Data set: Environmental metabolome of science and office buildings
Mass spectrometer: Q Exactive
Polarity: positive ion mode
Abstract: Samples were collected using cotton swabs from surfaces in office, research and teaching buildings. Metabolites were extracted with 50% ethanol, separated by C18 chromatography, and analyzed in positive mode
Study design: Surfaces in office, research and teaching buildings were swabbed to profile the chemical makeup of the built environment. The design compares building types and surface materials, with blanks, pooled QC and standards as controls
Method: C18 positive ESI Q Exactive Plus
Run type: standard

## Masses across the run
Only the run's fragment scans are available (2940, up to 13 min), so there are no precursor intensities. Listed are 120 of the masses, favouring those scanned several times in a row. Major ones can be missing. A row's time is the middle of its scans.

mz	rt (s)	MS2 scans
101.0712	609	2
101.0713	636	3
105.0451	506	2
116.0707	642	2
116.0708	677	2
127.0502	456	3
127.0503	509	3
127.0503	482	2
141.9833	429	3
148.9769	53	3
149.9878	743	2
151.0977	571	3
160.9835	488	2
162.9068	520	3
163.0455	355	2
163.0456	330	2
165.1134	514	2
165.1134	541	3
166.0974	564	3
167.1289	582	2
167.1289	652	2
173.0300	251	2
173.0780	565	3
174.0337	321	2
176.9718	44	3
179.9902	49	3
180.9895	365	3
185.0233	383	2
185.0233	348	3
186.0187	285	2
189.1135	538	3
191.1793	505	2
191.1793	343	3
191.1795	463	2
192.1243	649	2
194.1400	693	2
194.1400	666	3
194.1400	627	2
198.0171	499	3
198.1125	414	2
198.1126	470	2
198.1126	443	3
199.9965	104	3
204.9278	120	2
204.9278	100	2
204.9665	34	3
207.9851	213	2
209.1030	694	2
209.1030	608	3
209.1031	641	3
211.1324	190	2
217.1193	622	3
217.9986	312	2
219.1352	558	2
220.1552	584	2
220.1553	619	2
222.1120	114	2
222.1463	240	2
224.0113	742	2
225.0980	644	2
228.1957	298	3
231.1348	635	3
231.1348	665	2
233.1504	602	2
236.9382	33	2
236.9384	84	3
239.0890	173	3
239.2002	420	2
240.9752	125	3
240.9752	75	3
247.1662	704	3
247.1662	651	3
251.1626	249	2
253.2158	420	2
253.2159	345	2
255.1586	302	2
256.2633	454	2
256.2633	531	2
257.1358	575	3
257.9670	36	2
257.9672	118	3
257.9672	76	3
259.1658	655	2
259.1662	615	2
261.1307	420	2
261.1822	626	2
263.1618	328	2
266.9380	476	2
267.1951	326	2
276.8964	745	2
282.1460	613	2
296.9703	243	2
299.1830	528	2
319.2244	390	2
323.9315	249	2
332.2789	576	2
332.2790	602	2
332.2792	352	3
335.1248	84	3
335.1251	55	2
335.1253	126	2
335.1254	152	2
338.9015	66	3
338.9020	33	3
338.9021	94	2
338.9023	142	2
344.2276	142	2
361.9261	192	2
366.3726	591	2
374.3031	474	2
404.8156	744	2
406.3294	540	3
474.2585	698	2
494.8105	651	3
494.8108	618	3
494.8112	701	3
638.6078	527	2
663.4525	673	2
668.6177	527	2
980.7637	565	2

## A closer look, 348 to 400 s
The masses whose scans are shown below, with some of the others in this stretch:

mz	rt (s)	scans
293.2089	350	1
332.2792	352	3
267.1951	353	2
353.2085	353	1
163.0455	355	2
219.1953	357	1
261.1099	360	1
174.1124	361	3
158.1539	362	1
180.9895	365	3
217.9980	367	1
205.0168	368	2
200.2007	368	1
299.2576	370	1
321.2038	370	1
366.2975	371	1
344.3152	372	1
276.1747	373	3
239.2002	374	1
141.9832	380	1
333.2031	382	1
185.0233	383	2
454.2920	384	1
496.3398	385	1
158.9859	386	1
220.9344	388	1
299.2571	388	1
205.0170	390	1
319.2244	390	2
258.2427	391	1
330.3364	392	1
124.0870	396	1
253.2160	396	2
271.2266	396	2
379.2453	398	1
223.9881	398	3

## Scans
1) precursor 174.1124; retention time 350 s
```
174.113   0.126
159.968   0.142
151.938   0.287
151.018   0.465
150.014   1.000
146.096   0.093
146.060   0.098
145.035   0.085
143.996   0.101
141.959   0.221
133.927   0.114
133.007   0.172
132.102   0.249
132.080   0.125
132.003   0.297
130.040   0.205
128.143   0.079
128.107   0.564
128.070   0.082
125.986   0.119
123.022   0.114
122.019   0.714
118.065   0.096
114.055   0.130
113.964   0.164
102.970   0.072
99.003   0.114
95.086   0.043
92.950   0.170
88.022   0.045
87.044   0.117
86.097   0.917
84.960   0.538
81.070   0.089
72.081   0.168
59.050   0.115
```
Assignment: C8H16NO3+; most likely C8H15NO3 as [M+H]+. No structure assigned.

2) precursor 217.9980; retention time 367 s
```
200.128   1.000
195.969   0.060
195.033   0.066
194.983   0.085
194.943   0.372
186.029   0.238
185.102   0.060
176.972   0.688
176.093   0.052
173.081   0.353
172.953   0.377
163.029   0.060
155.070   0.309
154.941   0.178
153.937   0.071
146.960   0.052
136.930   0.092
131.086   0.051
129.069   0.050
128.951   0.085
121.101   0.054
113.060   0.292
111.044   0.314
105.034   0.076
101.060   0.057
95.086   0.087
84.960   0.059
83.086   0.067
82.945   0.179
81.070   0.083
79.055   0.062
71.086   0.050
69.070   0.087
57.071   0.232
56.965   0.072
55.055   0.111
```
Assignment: No confident formula. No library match.

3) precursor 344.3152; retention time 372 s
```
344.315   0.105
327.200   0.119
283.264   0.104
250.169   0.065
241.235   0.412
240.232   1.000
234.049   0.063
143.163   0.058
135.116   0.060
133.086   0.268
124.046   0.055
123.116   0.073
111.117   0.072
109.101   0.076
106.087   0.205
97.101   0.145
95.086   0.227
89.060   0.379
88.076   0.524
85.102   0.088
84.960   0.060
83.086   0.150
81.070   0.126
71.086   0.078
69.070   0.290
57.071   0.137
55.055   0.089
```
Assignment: Ion formula C20H42NO3+; adduct and structure open. (p = 0.99).
Peak formulas, by exact mass: 55.055 C4H7+ | 57.071 C4H9+ | 69.070 C5H9+ | 71.086 C5H11+ | 81.070 C6H9+ | 83.086 C6H11+ | 85.102 C6H13+ | 88.076 C4H10NO+ | 95.086 C7H11+ | 97.101 C7H13+ | 106.087 C4H12NO2+ | 109.101 C8H13+ | 111.117 C8H15+ | 123.116 C9H15+ | 135.116 C10H15+ | 240.232 C15H30NO+ | 283.264 C18H35O2+ (C2H7NO lost) | 344.315 C20H42NO3+ (precursor)

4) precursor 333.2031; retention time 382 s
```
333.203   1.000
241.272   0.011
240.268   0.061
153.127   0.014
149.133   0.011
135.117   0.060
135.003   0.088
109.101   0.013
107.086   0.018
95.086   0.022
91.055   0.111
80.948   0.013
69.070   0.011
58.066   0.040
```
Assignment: Ion formula C18H30NaO4+; adduct and structure open. This ion alone may not settle the call. (p = 0.94).
Peak formulas, by exact mass: 69.070 C5H9+ | 91.055 C7H7+ | 95.086 C7H11+ | 107.086 C8H11+ | 109.101 C8H13+ | 135.117 C10H15+ | 149.133 C11H17+ | 153.127 C10H17O+ | 333.203 C18H30NaO4+ (precursor)

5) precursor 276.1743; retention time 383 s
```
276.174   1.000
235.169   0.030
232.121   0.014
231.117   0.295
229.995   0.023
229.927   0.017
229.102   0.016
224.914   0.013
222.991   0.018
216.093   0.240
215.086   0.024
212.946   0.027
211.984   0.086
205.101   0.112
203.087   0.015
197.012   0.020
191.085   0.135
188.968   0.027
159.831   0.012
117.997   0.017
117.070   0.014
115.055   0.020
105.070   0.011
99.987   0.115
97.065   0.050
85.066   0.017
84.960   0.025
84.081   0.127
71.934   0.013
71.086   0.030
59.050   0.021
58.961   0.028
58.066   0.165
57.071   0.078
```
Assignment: [M+H]+ of C20H21N, probably cyclobenzaprine, CN(C)CCC=C1c2ccccc2C=Cc2ccccc21. (p = 0.71).
Possible structures for C20H21N [M+H]+ (probability): cyclobenzaprine, CN(C)CCC=C1c2ccccc2C=Cc2ccccc21 0.71 | none of these 0.29
Peak formulas, by exact mass: 57.071 C4H9+ | 58.066 C3H8N+ dimethyliminium | 71.086 C5H11+ | 84.081 C5H10N+ | 115.055 C9H7+ | 117.070 C9H9+ | 191.085 C15H11+ (C5H11N lost) | 203.087 C16H11+ (piece *C=C1c2ccccc2C=Cc2ccccc21) | 205.101 C16H13+ (piece *C=C1c2ccccc2C=Cc2ccccc21) | 216.093 C17H12+• | 231.117 C18H15+ (C2H7N lost) | 276.174 C20H22N+ (precursor)

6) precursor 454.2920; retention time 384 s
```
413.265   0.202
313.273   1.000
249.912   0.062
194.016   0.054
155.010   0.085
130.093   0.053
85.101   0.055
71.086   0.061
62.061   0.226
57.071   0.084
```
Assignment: LPE 16:0, C21H44NO7P, [M+H]+; lysophosphatidylethanolamine by its class-specific fragments.
Peak formulas, by exact mass: 57.071 C4H9+ | 62.061 C2H8NO+ | 71.086 C5H11+ | 85.101 C6H13+ | 155.010 C3H8O5P+ | 313.273 C19H37O3+ | 413.265 C19H42O7P+ (C2H3N lost)

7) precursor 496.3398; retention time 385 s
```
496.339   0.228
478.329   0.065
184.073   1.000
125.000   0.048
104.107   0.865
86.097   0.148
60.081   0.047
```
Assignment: Level 3: LPC 16:0 | C24H50NO7P | [M+H]+.
Peak formulas, by exact mass: 60.081 C3H10N+ | 86.097 C5H12N+ | 104.107 C5H14NO+ | 125.000 C2H6O4P+ | 184.073 C5H15NO4P+ | 478.329 C24H49NO6P+ (H2O lost) | 496.339 C24H51NO7P+ (precursor)

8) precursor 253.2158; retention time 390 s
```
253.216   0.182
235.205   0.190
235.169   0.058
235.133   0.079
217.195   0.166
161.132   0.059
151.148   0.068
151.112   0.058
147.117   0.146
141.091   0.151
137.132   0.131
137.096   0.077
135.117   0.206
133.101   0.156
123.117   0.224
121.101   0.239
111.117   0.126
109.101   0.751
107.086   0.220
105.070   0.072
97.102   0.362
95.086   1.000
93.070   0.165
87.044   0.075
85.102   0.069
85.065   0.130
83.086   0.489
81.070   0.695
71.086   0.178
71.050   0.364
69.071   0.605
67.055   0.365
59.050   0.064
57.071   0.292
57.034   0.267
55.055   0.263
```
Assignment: Ion formula C16H29O2+; adduct and structure open. (p = 1.00). Class: Fatty Acyls.
Peak formulas, by exact mass: 55.055 C4H7+ | 57.034 C3H5O+ | 57.071 C4H9+ | 59.050 C3H7O+ | 67.055 C5H7+ | 69.071 C5H9+ | 71.050 C4H7O+ | 71.086 C5H11+ | 81.070 C6H9+ | 83.086 C6H11+ | 85.065 C5H9O+ | 85.102 C6H13+ | 87.044 C4H7O2+ | 93.070 C7H9+ | 95.086 C7H11+ | 97.102 C7H13+ | 105.070 C8H9+ | 107.086 C8H11+ | 109.101 C8H13+ | 111.117 C8H15+ | 121.101 C9H13+ | 123.117 C9H15+ | 133.101 C10H13+ | 135.117 C10H15+ | 137.096 C9H13O+ | 137.132 C10H17+ | 141.091 C8H13O2+ | 151.112 C10H15O+ | 151.148 C11H19+ | 217.195 C16H25+ (2 H2O lost) | 253.216 C16H29O2+ (precursor)

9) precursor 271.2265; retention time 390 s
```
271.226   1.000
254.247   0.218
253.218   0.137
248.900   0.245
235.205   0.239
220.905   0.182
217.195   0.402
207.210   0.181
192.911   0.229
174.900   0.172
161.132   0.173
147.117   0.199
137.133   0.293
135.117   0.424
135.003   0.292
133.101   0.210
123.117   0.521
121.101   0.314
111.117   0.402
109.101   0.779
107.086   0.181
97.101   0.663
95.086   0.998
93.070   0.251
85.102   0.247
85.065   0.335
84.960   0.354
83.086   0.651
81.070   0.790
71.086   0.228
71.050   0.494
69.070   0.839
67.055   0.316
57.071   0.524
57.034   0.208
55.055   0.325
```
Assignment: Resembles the [M+H-H2O]+ spectrum of 8-hydroxy-8-(3-octyloxiran-2-yl)octanoic acid (CCCCCCCCC1OC1C(O)CCCCCCC(=O)O, m/z 297.2424); the precursor differs by -C2H2. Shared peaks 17, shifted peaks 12. That gives C16H31O3+. The link is tentative.
Peak formulas, by exact mass: 55.055 C4H7+ | 57.071 C4H9+ | 67.055 C5H7+ | 69.070 C5H9+ | 71.050 C4H7O+ | 71.086 C5H11+ | 81.070 C6H9+ | 83.086 C6H11+ | 85.065 C5H9O+ | 85.102 C6H13+ | 93.070 C7H9+ | 95.086 C7H11+ | 97.101 C7H13+ | 107.086 C8H11+ | 109.101 C8H13+ | 111.117 C8H15+ | 121.101 C9H13+ | 123.117 C9H15+ | 133.101 C10H13+ | 135.117 C10H15+ | 137.133 C10H17+ | 147.117 C11H15+ | 217.195 C16H25+ (3 H2O lost) | 235.205 C16H27O+ (2 H2O lost) | 253.218 C16H29O2+ (H2O lost) | 271.226 C16H31O3+ (precursor)

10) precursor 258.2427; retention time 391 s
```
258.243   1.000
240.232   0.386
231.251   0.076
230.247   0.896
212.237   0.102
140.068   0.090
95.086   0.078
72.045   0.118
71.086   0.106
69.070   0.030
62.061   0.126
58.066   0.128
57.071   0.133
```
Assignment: C15H32NO2+; most likely C15H31NO2 as [M+H]+. No structure assigned. (p = 0.92). Class: Carboxylic acids and derivatives.
Possible structures for C15H31NO2 [M+H]+ (probability): CCCCCCCCCCCCN(C=O)CCO (in silico) 0.20 | none of these 0.80
Peak formulas, by exact mass: 57.071 C4H9+ | 58.066 C3H8N+ | 62.061 C2H8NO+ | 71.086 C5H11+ | 72.045 C3H6NO+ | 95.086 C7H11+ | 212.237 C14H30N+ (CH2O2 lost) | 230.247 C14H32NO+ (CO lost) | 240.232 C15H30NO+ (H2O lost) | 258.243 C15H32NO2+ (precursor)

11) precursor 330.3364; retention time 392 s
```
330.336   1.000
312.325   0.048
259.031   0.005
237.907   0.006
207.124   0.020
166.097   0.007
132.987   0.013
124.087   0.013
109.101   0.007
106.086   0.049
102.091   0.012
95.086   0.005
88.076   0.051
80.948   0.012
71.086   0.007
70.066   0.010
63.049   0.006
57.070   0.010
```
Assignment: Ion formula C20H44NO2+; adduct and structure open. (p = 1.00).
Peak formulas, by exact mass: 57.070 C4H9+ | 71.086 C5H11+ | 95.086 C7H11+ | 109.101 C8H13+ | 312.325 C20H42NO+ (H2O lost) | 330.336 C20H44NO2+ (precursor)

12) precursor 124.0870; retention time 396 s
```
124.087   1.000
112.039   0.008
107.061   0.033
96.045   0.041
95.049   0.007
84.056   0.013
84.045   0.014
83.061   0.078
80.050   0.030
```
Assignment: Ion formula C6H10N3+; adduct and structure open. (p = 1.00).
Peak formulas, by exact mass: 80.050 C5H6N+ (CH4N2 lost) | 83.061 C4H7N2+ (C2H3N lost) | 84.056 C3H6N3+ (C3H4 lost) | 107.061 C6H7N2+ (NH3 lost) | 124.087 C6H10N3+ (precursor)

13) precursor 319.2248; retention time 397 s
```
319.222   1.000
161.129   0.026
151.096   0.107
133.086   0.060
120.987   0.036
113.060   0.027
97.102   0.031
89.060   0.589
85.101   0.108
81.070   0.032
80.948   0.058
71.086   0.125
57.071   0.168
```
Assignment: By mass alone: 97.102 C7H13+, 89.060 C4H9O2+, 85.101 C6H13+, 81.070 C6H9+, 71.086 C5H11+, 57.071 C4H9+. Often a marker: 89.060 (polyethylene glycol unit); isomers are possible. No confident formula. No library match.

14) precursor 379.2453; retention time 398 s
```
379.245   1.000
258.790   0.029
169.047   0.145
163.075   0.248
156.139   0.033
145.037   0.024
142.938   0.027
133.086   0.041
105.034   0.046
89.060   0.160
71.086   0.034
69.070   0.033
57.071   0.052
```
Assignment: C20H36NaO5+; most likely C20H36O5 as [M+Na]+. No structure assigned. This ion alone may not settle the call. (p = 0.76).
Peak formulas, by exact mass: 57.071 C4H9+ | 69.070 C5H9+ | 71.086 C5H11+ | 105.034 C7H5O+ | 163.075 C10H11O2+ | 169.047 C6H10NaO4+ | 379.245 C20H36NaO5+ (precursor)

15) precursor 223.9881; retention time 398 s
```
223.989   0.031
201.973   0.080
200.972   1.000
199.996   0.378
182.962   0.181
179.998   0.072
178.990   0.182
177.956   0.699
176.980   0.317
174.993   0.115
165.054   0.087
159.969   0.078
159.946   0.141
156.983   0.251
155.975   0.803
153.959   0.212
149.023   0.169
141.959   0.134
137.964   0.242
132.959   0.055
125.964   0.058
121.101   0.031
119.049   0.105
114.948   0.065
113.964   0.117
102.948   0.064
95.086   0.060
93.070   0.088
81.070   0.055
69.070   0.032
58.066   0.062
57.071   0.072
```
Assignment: Reads as inorganic or metal-containing ion. (p = 0.80)

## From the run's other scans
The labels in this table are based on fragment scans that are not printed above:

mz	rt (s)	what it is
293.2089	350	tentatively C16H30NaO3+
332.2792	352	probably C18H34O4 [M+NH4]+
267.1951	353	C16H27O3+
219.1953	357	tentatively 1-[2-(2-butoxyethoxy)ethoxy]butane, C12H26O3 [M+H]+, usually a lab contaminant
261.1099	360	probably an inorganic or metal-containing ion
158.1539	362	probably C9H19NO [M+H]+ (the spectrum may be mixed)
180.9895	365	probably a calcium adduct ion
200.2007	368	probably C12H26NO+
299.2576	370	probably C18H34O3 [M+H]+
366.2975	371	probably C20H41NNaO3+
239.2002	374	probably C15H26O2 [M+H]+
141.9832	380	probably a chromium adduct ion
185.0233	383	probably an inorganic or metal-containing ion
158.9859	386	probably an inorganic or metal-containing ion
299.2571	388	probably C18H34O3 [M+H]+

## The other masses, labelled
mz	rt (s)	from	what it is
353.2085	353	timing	probably [M+K]+ of the molecule that gives 332.2792 (C18H34O4)
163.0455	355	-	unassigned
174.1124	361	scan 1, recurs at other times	probably C8H15NO3 [M+H]+ (perhaps background, or a peak's tail)
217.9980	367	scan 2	unassigned
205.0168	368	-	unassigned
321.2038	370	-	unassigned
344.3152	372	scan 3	C20H42NO3+
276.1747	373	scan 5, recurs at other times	likely cyclobenzaprine, C20H21N [M+H]+ (perhaps background, or a peak's tail)
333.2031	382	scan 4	probably C18H30NaO4+
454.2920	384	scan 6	LPE 16:0, C21H44NO7P [M+H]+
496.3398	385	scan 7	LPC 16:0, C24H50NO7P [M+H]+
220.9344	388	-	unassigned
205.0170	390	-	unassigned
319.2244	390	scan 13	unassigned
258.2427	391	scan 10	probably C15H31NO2 [M+H]+
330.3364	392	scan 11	C20H44NO2+
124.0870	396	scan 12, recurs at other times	C6H10N3+ (perhaps background, or a peak's tail)
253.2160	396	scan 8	C16H29O2+
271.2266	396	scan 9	C16H31O3+
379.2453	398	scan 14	probably C20H36O5 [M+Na]+
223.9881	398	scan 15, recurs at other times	probably an inorganic or metal-containing ion (perhaps background, or a peak's tail)

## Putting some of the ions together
- At 352 s, 2 masses probably come from one molecule, C18H34O4: 332.2792 [M+NH4]+ and 353.2085 [M+K]+.